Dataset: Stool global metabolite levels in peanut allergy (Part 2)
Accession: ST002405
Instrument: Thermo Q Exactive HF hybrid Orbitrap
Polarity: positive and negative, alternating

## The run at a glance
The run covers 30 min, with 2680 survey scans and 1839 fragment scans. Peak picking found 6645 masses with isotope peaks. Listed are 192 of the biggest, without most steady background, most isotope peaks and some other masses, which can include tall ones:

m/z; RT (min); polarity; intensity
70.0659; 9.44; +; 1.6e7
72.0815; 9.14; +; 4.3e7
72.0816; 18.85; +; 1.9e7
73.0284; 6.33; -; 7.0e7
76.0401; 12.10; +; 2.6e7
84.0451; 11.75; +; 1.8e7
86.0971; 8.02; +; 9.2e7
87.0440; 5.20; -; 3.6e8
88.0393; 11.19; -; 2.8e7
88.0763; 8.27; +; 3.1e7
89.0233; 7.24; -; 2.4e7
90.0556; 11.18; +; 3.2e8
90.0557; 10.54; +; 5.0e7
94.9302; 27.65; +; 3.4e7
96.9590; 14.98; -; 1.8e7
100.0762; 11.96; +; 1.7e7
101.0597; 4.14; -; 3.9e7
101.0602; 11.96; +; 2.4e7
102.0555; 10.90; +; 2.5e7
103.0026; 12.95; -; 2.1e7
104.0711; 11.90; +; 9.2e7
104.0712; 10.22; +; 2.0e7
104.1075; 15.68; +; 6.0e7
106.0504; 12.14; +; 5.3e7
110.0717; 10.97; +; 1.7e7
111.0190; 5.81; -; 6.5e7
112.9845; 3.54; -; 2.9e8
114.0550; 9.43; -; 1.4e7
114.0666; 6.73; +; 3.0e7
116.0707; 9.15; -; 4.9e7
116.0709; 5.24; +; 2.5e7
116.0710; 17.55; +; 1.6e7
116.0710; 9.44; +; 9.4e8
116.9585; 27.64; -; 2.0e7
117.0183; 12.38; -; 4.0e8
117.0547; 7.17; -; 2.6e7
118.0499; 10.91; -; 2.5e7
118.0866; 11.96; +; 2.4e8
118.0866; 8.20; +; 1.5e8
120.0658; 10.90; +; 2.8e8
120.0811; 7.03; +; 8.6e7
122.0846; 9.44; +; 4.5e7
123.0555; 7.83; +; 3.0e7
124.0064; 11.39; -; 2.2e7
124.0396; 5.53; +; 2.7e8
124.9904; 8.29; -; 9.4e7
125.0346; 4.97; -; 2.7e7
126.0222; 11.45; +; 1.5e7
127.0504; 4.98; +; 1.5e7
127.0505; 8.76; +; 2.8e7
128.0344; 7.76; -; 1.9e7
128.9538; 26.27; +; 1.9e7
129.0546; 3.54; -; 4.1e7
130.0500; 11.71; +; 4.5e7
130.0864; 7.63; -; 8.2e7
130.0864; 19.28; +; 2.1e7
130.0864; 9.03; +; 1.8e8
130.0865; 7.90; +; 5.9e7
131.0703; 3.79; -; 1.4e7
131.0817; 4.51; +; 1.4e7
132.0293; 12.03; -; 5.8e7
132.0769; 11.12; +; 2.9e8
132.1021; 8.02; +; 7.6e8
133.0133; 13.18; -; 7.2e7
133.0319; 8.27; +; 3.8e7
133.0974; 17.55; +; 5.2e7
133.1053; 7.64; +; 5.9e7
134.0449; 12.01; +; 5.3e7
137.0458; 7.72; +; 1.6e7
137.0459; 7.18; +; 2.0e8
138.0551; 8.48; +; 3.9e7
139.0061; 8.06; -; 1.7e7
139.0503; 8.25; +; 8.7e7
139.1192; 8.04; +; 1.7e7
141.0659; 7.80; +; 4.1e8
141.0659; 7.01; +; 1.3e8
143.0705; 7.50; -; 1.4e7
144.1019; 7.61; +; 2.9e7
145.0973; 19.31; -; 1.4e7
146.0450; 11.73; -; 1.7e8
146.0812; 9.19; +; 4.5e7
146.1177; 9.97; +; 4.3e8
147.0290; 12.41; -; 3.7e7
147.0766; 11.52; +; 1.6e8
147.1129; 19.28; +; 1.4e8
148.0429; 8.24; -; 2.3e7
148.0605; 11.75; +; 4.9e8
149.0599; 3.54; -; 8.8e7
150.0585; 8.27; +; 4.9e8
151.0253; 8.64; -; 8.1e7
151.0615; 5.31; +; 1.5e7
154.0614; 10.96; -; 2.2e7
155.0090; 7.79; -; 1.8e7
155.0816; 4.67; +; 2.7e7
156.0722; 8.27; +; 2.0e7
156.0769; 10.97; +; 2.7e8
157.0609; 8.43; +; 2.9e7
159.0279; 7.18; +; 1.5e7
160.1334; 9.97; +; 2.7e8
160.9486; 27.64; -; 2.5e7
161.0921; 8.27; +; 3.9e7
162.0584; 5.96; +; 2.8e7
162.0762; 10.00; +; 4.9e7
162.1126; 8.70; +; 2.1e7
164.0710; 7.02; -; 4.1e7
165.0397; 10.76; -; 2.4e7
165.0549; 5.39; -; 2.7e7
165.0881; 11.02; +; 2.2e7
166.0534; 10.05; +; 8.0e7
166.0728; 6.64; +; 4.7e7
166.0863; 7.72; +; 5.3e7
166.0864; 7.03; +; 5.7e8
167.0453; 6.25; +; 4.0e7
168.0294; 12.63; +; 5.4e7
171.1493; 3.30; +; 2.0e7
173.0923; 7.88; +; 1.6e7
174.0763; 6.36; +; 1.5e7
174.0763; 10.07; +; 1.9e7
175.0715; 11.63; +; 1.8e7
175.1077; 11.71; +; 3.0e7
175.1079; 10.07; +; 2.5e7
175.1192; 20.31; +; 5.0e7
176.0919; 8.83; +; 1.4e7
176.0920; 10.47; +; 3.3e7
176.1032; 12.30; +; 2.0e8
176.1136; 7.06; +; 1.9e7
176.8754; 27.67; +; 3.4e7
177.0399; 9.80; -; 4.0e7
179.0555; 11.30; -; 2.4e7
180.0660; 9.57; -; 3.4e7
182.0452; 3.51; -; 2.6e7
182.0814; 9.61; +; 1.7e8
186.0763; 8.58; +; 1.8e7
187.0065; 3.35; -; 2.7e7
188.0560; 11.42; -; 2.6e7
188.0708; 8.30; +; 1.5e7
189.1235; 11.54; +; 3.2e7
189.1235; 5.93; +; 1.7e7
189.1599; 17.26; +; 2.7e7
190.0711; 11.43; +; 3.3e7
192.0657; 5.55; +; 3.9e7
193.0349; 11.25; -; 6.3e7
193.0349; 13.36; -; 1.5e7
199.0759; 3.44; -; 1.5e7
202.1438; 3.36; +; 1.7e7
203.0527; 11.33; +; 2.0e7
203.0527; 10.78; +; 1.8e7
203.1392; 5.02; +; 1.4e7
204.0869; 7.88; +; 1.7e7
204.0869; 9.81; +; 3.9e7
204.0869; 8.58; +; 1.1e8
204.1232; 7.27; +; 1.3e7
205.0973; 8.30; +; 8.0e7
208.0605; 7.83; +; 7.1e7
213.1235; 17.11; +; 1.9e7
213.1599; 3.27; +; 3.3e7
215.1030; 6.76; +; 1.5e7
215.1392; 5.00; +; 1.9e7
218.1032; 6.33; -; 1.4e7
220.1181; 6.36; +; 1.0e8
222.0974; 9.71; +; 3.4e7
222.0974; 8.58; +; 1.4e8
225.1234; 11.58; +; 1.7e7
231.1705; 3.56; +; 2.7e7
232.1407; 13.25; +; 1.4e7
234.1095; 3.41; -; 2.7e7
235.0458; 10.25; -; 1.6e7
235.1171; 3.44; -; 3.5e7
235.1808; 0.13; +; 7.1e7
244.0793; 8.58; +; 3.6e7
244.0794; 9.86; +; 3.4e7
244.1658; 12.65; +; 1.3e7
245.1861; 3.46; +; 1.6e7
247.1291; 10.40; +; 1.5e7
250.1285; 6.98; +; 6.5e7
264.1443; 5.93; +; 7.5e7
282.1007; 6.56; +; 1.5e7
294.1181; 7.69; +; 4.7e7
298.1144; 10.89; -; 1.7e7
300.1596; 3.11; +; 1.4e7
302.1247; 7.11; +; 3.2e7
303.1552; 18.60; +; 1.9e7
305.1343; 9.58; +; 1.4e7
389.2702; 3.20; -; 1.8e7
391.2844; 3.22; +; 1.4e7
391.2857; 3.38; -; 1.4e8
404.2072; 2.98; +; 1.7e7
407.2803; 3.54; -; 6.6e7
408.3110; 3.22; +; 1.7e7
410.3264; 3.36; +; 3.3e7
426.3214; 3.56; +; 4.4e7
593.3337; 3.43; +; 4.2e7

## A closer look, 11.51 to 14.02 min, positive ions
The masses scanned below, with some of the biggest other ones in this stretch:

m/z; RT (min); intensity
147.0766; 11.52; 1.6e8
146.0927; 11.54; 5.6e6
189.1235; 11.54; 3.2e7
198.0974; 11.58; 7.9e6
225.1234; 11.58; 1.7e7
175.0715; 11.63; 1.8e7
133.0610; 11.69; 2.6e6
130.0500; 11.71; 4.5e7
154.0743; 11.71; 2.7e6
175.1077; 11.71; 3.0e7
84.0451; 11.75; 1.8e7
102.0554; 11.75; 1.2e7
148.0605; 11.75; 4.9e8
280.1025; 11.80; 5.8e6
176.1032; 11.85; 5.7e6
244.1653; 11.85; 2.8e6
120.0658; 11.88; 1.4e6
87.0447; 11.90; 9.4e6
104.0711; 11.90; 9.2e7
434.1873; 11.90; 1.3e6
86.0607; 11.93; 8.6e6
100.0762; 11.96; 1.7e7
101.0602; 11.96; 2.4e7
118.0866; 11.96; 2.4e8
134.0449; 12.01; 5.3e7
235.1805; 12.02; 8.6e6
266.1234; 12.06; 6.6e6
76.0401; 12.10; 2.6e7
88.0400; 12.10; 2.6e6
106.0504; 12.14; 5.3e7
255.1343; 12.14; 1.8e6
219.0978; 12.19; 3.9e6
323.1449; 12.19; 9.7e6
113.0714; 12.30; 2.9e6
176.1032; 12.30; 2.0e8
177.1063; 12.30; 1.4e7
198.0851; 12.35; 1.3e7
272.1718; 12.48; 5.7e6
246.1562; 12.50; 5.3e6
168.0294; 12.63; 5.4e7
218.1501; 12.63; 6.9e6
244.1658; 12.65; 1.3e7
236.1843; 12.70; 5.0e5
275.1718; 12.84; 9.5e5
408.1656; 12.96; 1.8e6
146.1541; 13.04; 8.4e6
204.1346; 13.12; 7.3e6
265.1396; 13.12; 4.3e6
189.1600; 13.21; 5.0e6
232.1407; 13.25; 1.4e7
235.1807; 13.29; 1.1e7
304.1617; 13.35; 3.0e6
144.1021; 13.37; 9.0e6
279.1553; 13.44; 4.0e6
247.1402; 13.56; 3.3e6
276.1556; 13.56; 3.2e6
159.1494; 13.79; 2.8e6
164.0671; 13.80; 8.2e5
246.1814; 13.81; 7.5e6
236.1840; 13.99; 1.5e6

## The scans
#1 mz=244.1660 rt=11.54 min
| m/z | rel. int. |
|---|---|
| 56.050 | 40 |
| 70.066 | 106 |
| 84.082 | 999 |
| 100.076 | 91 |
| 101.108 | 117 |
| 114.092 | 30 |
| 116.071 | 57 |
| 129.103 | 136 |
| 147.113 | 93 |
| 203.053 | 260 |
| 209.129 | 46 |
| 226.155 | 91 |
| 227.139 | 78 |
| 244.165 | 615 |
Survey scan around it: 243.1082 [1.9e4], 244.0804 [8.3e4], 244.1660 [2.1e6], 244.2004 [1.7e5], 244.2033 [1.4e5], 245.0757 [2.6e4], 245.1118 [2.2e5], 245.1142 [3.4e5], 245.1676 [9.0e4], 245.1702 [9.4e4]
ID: [M+H]+ of C11H21N3O3; a weak lead is Lysylproline, NCCCCC(N)C(=O)N1CCCC1C(=O)O or something close to it. (p = 0.65). Likely class: Carboxylic acids and derivatives.
Annotated peaks:
  244.165 C11H22N3O3+ (precursor)
  227.139 C11H19N2O3+
  226.155 C11H20N3O2+
  209.129 C11H17N2O2+
  147.113 C6H15N2O2+
  129.103 C6H13N2O+
  116.071 C5H10NO2+
  101.108 C5H13N2+
  100.076 C5H10NO+
  84.082 C5H10N+
  70.066 C4H8N+
  56.050 C3H6N+

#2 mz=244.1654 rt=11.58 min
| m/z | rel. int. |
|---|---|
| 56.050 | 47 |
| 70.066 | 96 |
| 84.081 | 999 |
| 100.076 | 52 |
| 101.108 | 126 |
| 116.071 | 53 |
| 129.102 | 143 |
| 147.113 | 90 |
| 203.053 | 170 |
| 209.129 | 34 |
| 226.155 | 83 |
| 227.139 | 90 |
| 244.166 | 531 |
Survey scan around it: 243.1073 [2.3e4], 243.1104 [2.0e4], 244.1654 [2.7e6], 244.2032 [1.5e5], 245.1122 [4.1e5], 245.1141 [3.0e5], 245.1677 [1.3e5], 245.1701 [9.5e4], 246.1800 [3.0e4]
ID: [M+H]+ of C11H21N3O3; a weak lead is Lysylproline, NCCCCC(N)C(=O)N1CCCC1C(=O)O or something close to it. (p = 0.65). Likely class: Carboxylic acids and derivatives.
Annotated peaks:
  244.166 C11H22N3O3+ (precursor)
  227.139 C11H19N2O3+
  226.155 C11H20N3O2+
  147.113 C6H15N2O2+
  129.102 C6H13N2O+
  116.071 C5H10NO2+
  101.108 C5H13N2+
  100.076 C5H10NO+
  84.081 C5H10N+
  70.066 C4H8N+
  56.050 C3H6N+

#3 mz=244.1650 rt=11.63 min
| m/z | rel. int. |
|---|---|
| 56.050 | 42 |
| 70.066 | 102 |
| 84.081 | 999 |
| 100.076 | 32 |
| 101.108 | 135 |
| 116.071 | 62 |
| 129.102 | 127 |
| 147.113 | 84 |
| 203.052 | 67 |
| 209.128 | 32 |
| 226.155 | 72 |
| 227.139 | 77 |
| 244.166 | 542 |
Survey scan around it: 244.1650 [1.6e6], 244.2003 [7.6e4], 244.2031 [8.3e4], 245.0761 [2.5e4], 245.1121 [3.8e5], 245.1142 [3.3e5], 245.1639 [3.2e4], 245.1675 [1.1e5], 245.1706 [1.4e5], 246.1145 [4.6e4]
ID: Level 3: C11H21N3O3 | [M+H]+ | Lysylproline or isomer | NCCCCC(N)C(=O)N1CCCC1C(=O)O.
Annotated peaks:
  244.166 C11H22N3O3+ (precursor)
  227.139 C11H19N2O3+
  226.155 C11H20N3O2+
  209.128 C11H17N2O2+
  147.113 C6H15N2O2+
  129.102 C6H13N2O+
  116.071 C5H10NO2+
  101.108 C5H13N2+
  100.076 C5H10NO+
  84.081 C5H10N+
  70.066 C4H8N+
  56.050 C3H6N+

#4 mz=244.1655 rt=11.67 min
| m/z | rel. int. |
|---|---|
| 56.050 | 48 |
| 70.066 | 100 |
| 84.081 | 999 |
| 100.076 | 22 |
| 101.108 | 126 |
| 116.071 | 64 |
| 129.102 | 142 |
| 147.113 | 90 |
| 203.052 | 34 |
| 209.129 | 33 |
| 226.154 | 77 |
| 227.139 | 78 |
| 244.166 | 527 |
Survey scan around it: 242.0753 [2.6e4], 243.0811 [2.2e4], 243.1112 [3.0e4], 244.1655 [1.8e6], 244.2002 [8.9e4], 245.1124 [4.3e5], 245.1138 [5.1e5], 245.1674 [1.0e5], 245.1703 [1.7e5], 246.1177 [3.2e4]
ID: Formula C11H21N3O3, ion [M+H]+. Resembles Lysylproline (NCCCCC(N)C(=O)N1CCCC1C(=O)O) but not peak for peak; possibly an isomer.
Annotated peaks:
  244.166 C11H22N3O3+ (precursor)
  227.139 C11H19N2O3+
  226.154 C11H20N3O2+
  209.129 C11H17N2O2+
  147.113 C6H15N2O2+
  129.102 C6H13N2O+
  116.071 C5H10NO2+
  101.108 C5H13N2+
  100.076 C5H10NO+
  84.081 C5H10N+
  70.066 C4H8N+
  56.050 C3H6N+

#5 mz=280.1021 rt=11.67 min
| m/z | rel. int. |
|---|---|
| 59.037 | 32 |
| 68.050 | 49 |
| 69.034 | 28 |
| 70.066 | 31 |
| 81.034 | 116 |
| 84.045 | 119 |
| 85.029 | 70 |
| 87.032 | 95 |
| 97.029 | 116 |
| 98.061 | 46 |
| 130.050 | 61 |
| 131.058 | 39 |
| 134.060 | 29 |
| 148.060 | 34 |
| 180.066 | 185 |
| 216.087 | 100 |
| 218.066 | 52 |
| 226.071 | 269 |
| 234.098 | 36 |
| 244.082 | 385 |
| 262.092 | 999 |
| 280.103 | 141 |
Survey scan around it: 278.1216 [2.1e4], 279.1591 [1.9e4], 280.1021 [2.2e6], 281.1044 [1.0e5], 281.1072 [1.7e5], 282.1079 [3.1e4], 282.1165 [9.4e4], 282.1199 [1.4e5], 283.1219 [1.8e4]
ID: Likely formula C10H17NO8 ([M+H]+, ion C10H18NO8+). (p = 0.96).
Chance of each structure for C10H17NO8 [M+H]+:
  O=C(O)CCC(NCC1(O)OCC(O)C1O)C(=O)O (in silico), p=0.07
  O=C(O)CCC(NCC(=O)C(O)C(O)CO)C(=O)O (in silico), p=0.04
  NC(CCC(=O)O)C(=O)OCC1OC(O)C(O)C1O, p=0.04
  not listed, p=0.85
Annotated peaks:
  280.103 C10H18NO8+ (precursor)
  262.092 C10H16NO7+
  244.082 C10H14NO6+
  226.071 C10H12NO5+
  218.066 C8H12NO6+
  216.087 C9H14NO5+
  180.066 C9H10NO3+
  130.050 C5H8NO3+
  98.061 C5H8NO+
  97.029 C5H5O2+
  85.029 C4H5O2+
  84.045 C4H6NO+
  81.034 C5H5O+
  68.050 C4H6N+

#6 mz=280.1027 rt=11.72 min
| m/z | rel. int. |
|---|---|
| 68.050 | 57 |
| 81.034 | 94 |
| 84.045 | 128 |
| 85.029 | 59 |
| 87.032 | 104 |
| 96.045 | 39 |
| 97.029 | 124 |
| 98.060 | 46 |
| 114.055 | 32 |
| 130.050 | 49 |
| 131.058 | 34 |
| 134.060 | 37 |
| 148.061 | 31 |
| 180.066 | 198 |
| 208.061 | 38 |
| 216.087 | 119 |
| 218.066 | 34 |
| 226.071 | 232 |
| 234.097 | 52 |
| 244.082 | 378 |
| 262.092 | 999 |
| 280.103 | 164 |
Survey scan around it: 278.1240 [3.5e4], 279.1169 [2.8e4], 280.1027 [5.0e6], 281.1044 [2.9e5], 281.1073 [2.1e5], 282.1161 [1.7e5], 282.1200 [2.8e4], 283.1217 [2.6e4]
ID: Likely formula C10H17NO8 ([M+H]+, ion C10H18NO8+). (p = 0.97). Likely class: Carboxylic acids and derivatives.
Chance of each structure for C10H17NO8 [M+H]+:
  O=C(O)CCC(NCC1(O)OCC(O)C1O)C(=O)O (in silico), p=0.07
  O=C(O)CCC(NCC(=O)C(O)C(O)CO)C(=O)O (in silico), p=0.04
  NC(CCC(=O)O)C(=O)OCC1OC(O)C(O)C1O, p=0.04
  not listed, p=0.85
Annotated peaks:
  280.103 C10H18NO8+ (precursor)
  262.092 C10H16NO7+
  244.082 C10H14NO6+
  234.097 C9H16NO6+
  226.071 C10H12NO5+
  216.087 C9H14NO5+
  180.066 C9H10NO3+
  130.050 C5H8NO3+
  98.060 C5H8NO+
  97.029 C5H5O2+
  85.029 C4H5O2+
  84.045 C4H6NO+
  81.034 C5H5O+
  68.050 C4H6N+

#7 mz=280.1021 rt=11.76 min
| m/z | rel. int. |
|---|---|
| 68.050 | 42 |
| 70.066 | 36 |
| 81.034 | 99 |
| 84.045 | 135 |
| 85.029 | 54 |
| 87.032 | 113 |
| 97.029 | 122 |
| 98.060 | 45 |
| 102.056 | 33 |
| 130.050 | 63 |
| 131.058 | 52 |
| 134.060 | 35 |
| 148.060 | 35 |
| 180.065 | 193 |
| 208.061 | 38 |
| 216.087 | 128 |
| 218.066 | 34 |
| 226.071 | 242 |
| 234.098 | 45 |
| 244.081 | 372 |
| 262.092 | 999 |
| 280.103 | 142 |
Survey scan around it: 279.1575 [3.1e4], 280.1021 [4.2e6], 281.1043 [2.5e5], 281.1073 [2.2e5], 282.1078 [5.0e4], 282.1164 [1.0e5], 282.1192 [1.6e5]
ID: Likely formula C10H17NO8 ([M+H]+, ion C10H18NO8+). (p = 0.97).
Chance of each structure for C10H17NO8 [M+H]+:
  O=C(O)CCC(NCC1(O)OCC(O)C1O)C(=O)O (in silico), p=0.07
  O=C(O)CCC(NCC(=O)C(O)C(O)CO)C(=O)O (in silico), p=0.04
  NC(CCC(=O)O)C(=O)OCC1OC(O)C(O)C1O, p=0.04
  not listed, p=0.85
Annotated peaks:
  280.103 C10H18NO8+ (precursor)
  262.092 C10H16NO7+
  244.081 C10H14NO6+
  234.098 C9H16NO6+
  226.071 C10H12NO5+
  216.087 C9H14NO5+
  180.065 C9H10NO3+
  130.050 C5H8NO3+
  98.060 C5H8NO+
  97.029 C5H5O2+
  85.029 C4H5O2+
  84.045 C4H6NO+
  81.034 C5H5O+
  68.050 C4H6N+

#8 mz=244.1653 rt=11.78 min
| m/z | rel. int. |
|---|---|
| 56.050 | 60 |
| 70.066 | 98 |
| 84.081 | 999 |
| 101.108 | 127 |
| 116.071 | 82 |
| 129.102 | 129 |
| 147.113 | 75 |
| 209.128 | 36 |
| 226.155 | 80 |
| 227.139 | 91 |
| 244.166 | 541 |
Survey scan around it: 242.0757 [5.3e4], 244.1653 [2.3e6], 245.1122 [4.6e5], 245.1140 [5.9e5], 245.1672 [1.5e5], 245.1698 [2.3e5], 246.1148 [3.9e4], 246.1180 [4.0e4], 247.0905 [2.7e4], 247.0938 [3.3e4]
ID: Formula C11H21N3O3, ion [M+H]+. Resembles Lysylproline (NCCCCC(N)C(=O)N1CCCC1C(=O)O) but not peak for peak; possibly an isomer.
Annotated peaks:
  244.166 C11H22N3O3+ (precursor)
  227.139 C11H19N2O3+
  226.155 C11H20N3O2+
  209.128 C11H17N2O2+
  147.113 C6H15N2O2+
  129.102 C6H13N2O+
  116.071 C5H10NO2+
  101.108 C5H13N2+
  84.081 C5H10N+
  70.066 C4H8N+
  56.050 C3H6N+

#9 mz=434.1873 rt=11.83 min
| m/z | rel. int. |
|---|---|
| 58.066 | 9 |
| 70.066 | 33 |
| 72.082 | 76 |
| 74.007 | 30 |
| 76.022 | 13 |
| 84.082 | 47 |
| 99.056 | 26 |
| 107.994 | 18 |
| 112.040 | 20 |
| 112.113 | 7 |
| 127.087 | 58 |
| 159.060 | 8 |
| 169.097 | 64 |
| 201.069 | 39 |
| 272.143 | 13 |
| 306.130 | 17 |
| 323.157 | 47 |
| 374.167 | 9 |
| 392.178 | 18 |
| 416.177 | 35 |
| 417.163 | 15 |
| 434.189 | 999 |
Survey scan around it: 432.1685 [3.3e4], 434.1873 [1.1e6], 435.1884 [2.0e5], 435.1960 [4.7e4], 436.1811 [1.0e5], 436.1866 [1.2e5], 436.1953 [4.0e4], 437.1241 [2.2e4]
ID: Likely formula C17H31N5O4S2 ([M+H]+, ion C17H32N5O4S2+). (p = 0.83).
Annotated peaks:
  434.189 C17H32N5O4S2+ (precursor)
  417.163 C17H29N4O4S2+
  392.178 C15H30N5O3S2+
  374.167 C15H28N5O2S2+
  323.157 C12H27N4O2S2+
  306.130 C12H24N3O2S2+
  272.143 C12H22N3O2S+
  169.097 C8H13N2O2+
  127.087 C6H11N2O+
  112.113 C7H14N+
  112.040 C5H6NO2+
  107.994 C2H6NS2+
  99.056 C4H7N2O+
  84.082 C5H10N+
  76.022 C2H6NS+
  74.007 C2H4NS+
  72.082 C4H10N+
  70.066 C4H8N+
  58.066 C3H8N+

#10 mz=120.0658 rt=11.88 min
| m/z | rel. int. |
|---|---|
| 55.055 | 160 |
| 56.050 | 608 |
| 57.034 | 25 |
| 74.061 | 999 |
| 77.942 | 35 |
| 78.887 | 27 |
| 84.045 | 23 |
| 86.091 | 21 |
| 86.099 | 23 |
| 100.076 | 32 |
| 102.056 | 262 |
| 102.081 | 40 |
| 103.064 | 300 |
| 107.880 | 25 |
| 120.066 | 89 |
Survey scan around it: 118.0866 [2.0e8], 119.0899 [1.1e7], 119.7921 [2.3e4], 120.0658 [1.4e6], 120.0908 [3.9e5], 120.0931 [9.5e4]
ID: Likely formula C4H9NO3 ([M+H]+, ion C4H10NO3+). (p = 0.97).
Annotated peaks:
  120.066 C4H10NO3+ (precursor)
  102.056 C4H8NO2+
  74.061 C3H8NO+
  56.050 C3H6N+

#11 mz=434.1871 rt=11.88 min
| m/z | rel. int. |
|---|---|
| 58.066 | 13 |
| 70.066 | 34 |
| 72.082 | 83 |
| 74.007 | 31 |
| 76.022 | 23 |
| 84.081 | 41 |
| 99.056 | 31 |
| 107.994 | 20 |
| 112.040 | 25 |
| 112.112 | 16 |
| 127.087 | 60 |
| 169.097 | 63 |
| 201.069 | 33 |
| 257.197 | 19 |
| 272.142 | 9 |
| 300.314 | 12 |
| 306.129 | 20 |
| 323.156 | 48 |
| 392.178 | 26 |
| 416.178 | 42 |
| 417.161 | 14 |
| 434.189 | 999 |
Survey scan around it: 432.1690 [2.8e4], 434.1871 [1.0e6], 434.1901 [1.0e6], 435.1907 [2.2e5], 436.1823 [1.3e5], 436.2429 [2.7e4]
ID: Likely formula C17H31N5O4S2 ([M+H]+, ion C17H32N5O4S2+). (p = 0.83).
Annotated peaks:
  434.189 C17H32N5O4S2+ (precursor)
  416.178 C17H30N5O3S2+
  392.178 C15H30N5O3S2+
  272.142 C12H22N3O2S+
  257.197 C12H25N4O2+
  201.069 C8H13N2O2S+
  169.097 C8H13N2O2+
  127.087 C6H11N2O+
  112.112 C7H14N+
  112.040 C5H6NO2+
  107.994 C2H6NS2+
  99.056 C4H7N2O+
  84.081 C5H10N+
  76.022 C2H6NS+
  74.007 C2H4NS+
  72.082 C4H10N+
  70.066 C4H8N+
  58.066 C3H8N+

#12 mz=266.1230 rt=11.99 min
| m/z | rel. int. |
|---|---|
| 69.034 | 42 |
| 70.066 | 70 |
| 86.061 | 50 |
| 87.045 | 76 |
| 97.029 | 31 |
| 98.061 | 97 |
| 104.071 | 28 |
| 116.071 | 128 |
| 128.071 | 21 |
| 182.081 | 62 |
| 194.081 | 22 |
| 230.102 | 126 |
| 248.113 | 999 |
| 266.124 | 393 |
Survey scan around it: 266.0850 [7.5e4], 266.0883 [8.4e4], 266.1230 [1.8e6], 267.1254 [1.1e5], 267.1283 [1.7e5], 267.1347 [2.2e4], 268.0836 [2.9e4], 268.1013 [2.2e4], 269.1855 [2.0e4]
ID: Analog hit: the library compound | O=CC(NCC(O)CO)C(O)C(O)C(O)CO | [M+H]+ | delta +12.0000 | +C. Formula C10H19NO7, [M+H]+. Treat the relationship as a lead only.
Annotated peaks:
  266.124 C10H20NO7+ (precursor)
  248.113 C10H18NO6+
  230.102 C10H16NO5+
  194.081 C10H12NO3+
  182.081 C9H12NO3+
  128.071 C6H10NO2+
  116.071 C5H10NO2+
  104.071 C4H10NO2+
  98.061 C5H8NO+
  97.029 C5H5O2+
  86.061 C4H8NO+

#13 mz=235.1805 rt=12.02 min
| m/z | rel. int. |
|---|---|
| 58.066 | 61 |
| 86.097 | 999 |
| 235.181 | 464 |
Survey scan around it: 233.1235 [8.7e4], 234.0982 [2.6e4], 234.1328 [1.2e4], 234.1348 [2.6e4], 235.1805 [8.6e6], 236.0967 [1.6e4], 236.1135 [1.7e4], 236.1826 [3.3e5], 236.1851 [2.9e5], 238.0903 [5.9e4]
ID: Likely formula C14H22N2O ([M+H]+, ion C14H23N2O+). (p = 0.99).
Annotated peaks:
  235.181 C14H23N2O+ (precursor)
  86.097 C5H12N+
  58.066 C3H8N+

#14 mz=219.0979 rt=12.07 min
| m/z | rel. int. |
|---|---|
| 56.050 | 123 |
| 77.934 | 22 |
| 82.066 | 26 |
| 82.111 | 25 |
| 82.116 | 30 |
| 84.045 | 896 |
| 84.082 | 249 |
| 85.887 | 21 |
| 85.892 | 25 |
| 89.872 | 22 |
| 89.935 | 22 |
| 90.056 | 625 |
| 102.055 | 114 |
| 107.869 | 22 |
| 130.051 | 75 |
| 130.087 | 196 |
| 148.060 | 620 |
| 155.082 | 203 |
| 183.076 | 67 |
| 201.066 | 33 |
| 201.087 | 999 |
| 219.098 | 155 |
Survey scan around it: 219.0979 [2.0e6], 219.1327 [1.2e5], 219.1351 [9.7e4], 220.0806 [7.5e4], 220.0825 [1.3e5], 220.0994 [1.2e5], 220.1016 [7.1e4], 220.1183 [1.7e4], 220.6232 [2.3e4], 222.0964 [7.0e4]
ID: Likely formula C8H14N2O5 ([M+H]+, ion C8H15N2O5+). (p = 0.97).
Chance of each structure for C8H14N2O5 [M+H]+:
  Alanine glutamate, CC(N)C(=O)NC(CCC(=O)O)C(=O)O, p=0.47
  r-glutamyl alanine, CC(NC(=O)C(N)CCC(=O)O)C(=O)O, p=0.04
  not listed, p=0.49
Annotated peaks:
  219.098 C8H15N2O5+ (precursor)
  201.087 C8H13N2O4+
  183.076 C8H11N2O3+
  155.082 C7H11N2O2+
  148.060 C5H10NO4+
  130.087 C6H12NO2+
  130.051 C5H8NO3+
  102.055 C4H8NO2+
  90.056 C3H8NO2+
  84.082 C5H10N+
  84.045 C4H6NO+
  56.050 C3H6N+

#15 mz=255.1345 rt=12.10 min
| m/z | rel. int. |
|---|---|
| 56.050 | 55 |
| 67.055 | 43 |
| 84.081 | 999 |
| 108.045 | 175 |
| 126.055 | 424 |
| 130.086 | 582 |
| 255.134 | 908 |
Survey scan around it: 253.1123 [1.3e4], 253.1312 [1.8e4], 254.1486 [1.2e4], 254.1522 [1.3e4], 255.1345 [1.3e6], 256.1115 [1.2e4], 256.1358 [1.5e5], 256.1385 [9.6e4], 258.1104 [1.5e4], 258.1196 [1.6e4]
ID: Likely formula C12H18N2O4 ([M+H]+, ion C12H19N2O4+). (p = 0.73).
Chance of each structure:
  NC(CCCC[n+]1cc(O)cc(CO)c1)C(=O)O as [M]+, p=0.12
  Pyridosine, Cc1cc(=O)c(O)cn1CCCCC(N)C(=O)O as [M+H]+, p=0.10
  Cc1c(O)c(=O)ccn1CCCCC(N)C(=O)O as [M+H]+, p=0.04
  not listed, p=0.74
Annotated peaks:
  255.134 C12H19N2O4+ (precursor)
  130.086 C6H12NO2+
  126.055 C6H8NO2+
  108.045 C6H6NO+
  84.081 C5H10N+
  67.055 C5H7+
  56.050 C3H6N+

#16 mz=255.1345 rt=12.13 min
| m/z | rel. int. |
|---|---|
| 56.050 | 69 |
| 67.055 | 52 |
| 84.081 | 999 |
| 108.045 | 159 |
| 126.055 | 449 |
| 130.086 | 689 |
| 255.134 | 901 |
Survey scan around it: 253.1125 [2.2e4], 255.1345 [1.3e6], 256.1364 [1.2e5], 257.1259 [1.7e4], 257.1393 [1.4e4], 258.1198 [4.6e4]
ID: Likely formula C12H18N2O4 ([M+H]+, ion C12H19N2O4+). (p = 0.73). Likely class: Carboxylic acids and derivatives.
Chance of each structure:
  NC(CCCC[n+]1cc(O)cc(CO)c1)C(=O)O as [M]+, p=0.12
  Pyridosine, Cc1cc(=O)c(O)cn1CCCCC(N)C(=O)O as [M+H]+, p=0.10
  Cc1c(O)c(=O)ccn1CCCCC(N)C(=O)O as [M+H]+, p=0.04
  not listed, p=0.74
Annotated peaks:
  255.134 C12H19N2O4+ (precursor)
  130.086 C6H12NO2+
  126.055 C6H8NO2+
  108.045 C6H6NO+
  84.081 C5H10N+
  67.055 C5H7+
  56.050 C3H6N+

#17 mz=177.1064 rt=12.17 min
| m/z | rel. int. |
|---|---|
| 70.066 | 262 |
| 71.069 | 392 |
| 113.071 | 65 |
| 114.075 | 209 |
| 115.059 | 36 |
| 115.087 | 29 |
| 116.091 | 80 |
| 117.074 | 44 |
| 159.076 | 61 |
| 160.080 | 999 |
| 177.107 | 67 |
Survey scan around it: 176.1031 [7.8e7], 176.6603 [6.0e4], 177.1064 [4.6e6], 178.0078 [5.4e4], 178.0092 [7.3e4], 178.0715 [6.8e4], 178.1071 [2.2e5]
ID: The ion is C6H14N3O3+. The selected precursor is its M+1 isotope peak.

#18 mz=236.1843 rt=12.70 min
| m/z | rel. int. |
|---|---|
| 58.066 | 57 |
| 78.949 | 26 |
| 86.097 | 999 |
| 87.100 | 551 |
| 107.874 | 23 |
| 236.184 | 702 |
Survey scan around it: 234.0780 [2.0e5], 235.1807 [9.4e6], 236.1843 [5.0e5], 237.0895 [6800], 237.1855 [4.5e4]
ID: Likely formula C14H22N2O ([M+H]+, ion C14H23N2O+). The selected precursor is its M+1 isotope peak. (p = 0.92)

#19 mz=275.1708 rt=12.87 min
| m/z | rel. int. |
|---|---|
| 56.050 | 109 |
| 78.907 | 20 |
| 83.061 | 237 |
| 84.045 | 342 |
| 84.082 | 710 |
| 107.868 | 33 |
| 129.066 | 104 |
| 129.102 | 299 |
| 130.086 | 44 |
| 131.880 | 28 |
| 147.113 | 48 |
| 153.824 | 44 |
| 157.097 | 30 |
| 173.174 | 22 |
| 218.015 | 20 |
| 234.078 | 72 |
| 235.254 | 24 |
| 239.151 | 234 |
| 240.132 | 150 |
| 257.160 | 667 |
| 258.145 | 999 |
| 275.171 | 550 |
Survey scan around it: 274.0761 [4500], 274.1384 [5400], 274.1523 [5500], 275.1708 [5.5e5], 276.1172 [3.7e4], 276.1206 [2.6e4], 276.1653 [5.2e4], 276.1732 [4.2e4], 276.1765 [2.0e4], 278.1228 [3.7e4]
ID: [M+H]+ of C11H22N4O4; a weak lead is Gln-Lys, NCCCCC(NC(=O)C(N)CCC(N)=O)C(=O)O or something close to it. (p = 0.66).
Annotated peaks:
  275.171 C11H23N4O4+ (precursor)
  258.145 C11H20N3O4+
  257.160 C11H21N4O3+
  239.151 C11H19N4O2+
  147.113 C6H15N2O2+
  130.086 C6H12NO2+
  129.102 C6H13N2O+
  129.066 C5H9N2O2+
  84.082 C5H10N+
  84.045 C4H6NO+
  83.061 C4H7N2+
  56.050 C3H6N+

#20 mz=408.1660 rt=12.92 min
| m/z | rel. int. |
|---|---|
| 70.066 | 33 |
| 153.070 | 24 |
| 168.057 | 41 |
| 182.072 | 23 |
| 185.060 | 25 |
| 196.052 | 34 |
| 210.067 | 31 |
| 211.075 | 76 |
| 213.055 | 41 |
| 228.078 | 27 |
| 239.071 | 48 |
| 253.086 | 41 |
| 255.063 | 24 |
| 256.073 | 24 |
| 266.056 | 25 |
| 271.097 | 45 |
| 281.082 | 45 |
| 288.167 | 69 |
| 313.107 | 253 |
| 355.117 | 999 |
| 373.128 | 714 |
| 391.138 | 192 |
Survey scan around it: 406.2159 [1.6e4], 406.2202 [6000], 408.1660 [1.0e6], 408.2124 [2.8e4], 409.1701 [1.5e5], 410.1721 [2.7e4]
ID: Likely formula C20H22O8 ([M+NH4]+, ion C20H26NO8+). (p = 0.76).
Chance of each structure for C20H22O8 [M+NH4]+:
  COc1cc(CCC(=O)O)cc(-c2cc(CCC(=O)O)cc(OC)c2O)c1O, p=0.45
  COc1ccc(-c2c(C(=O)O)cc(OC)c(OC)c2OC)c(CCC(=O)O)c1, p=0.05
  not listed, p=0.50
Annotated peaks:
  391.138 C20H23O8+
  373.128 C20H21O7+
  355.117 C20H19O6+
  313.107 C18H17O5+
  281.082 C17H13O4+
  271.097 C16H15O4+
  213.055 C13H9O3+
  211.075 C14H11O2+

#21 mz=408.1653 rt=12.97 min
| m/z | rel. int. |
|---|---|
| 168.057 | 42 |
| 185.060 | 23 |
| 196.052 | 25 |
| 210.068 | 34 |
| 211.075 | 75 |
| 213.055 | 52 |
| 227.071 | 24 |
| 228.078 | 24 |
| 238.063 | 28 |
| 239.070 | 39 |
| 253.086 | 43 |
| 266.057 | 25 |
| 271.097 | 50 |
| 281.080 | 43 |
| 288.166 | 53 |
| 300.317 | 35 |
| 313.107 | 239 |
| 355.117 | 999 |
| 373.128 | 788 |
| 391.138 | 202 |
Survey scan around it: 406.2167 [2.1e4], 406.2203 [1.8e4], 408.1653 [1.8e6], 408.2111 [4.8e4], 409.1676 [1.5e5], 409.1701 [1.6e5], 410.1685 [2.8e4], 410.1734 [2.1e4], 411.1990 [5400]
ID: Likely formula C20H22O8 ([M+NH4]+, ion C20H26NO8+). (p = 0.76).
Chance of each structure for C20H22O8 [M+NH4]+:
  COc1cc(CCC(=O)O)cc(-c2cc(CCC(=O)O)cc(OC)c2O)c1O, p=0.45
  COc1ccc(-c2c(C(=O)O)cc(OC)c(OC)c2OC)c(CCC(=O)O)c1, p=0.05
  not listed, p=0.50
Annotated peaks:
  391.138 C20H23O8+
  373.128 C20H21O7+
  355.117 C20H19O6+
  313.107 C18H17O5+
  281.080 C17H13O4+
  271.097 C16H15O4+
  213.055 C13H9O3+
  211.075 C14H11O2+

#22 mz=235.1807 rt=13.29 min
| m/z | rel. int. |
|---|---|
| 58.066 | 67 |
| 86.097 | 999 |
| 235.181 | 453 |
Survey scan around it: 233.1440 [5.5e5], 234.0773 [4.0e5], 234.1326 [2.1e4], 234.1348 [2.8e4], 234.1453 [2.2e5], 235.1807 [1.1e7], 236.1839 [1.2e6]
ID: Likely formula C14H22N2O ([M+H]+, ion C14H23N2O+). (p = 0.99).
Annotated peaks:
  235.181 C14H23N2O+ (precursor)
  86.097 C5H12N+
  58.066 C3H8N+

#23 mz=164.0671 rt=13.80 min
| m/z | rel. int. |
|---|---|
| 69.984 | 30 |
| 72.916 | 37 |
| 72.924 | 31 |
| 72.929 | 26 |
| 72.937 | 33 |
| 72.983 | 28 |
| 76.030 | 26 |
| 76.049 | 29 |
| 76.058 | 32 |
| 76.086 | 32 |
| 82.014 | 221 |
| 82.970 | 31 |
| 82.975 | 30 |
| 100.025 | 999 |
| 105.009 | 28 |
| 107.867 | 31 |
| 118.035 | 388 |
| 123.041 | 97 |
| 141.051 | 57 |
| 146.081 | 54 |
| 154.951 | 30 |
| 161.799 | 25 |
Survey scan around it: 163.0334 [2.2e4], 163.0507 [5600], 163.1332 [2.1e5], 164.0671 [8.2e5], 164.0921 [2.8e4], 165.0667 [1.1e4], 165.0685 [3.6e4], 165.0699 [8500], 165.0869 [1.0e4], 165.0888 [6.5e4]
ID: Probably not a sample metabolite as such: magnesium adduct ion, MgC6H10N3O+. (p = 0.56)

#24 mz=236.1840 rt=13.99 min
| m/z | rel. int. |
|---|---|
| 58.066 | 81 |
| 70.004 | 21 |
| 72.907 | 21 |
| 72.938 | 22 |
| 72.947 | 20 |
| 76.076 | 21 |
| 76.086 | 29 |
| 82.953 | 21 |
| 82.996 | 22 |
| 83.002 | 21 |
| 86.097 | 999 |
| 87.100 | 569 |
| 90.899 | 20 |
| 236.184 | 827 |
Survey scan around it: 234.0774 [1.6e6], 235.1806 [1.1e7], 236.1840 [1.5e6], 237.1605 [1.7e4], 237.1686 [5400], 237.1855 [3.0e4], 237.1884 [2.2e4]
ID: Likely formula C14H22N2O ([M+H]+, ion C14H23N2O+). The selected precursor is its M+1 isotope peak. (p = 0.92)

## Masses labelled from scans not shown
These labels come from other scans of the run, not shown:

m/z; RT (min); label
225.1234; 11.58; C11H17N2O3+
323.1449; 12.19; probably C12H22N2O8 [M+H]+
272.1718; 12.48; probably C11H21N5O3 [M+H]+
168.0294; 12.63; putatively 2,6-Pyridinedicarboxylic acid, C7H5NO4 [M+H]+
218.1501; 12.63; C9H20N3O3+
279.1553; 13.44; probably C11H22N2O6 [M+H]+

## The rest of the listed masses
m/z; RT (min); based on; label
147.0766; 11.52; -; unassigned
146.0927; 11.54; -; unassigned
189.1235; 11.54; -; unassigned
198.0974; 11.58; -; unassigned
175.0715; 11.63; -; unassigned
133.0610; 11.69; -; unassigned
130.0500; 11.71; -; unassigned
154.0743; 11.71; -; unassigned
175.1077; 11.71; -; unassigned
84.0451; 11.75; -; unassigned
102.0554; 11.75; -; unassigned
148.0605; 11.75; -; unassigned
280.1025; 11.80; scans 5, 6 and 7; probably C10H17NO8 [M+H]+
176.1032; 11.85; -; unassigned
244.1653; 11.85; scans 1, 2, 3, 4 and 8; tentatively Lysylproline or an isomer, C11H21N3O3 [M+H]+
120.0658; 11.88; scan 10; probably C4H9NO3 [M+H]+
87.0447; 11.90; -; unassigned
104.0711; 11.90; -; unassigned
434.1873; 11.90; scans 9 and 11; probably C17H31N5O4S2 [M+H]+
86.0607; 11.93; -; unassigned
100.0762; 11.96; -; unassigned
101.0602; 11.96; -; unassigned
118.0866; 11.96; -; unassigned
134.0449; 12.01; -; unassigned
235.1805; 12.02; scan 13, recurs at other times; probably C14H22N2O [M+H]+ (perhaps background, or a peak's tail)
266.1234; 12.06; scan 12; probably C10H19NO7 [M+H]+
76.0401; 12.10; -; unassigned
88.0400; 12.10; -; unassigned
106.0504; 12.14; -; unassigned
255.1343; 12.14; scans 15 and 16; probably C12H18N2O4 [M+H]+
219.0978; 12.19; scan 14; probably C8H14N2O5 [M+H]+
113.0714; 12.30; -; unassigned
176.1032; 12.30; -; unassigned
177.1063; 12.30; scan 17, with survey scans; probably an isotope peak of 176.1032
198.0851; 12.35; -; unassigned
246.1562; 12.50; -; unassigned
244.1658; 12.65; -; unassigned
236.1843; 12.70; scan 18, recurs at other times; perhaps an isotope peak of C14H23N2O+ (perhaps background, or a peak's tail)
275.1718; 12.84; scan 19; tentatively Gln-Lys or an isomer, C11H22N4O4 [M+H]+
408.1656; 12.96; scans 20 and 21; probably C20H22O8 [M+NH4]+
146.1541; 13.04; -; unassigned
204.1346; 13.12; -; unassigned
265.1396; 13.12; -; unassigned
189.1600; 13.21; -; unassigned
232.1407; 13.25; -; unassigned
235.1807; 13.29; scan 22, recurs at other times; probably C14H22N2O [M+H]+ (perhaps background, or a peak's tail)
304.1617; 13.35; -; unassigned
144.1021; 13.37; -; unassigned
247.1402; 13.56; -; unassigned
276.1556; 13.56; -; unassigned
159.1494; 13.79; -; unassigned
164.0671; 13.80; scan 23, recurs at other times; probably a magnesium adduct ion (perhaps background, or a peak's tail)
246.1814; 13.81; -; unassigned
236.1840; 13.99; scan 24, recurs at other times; perhaps an isotope peak of C14H23N2O+ (perhaps background, or a peak's tail)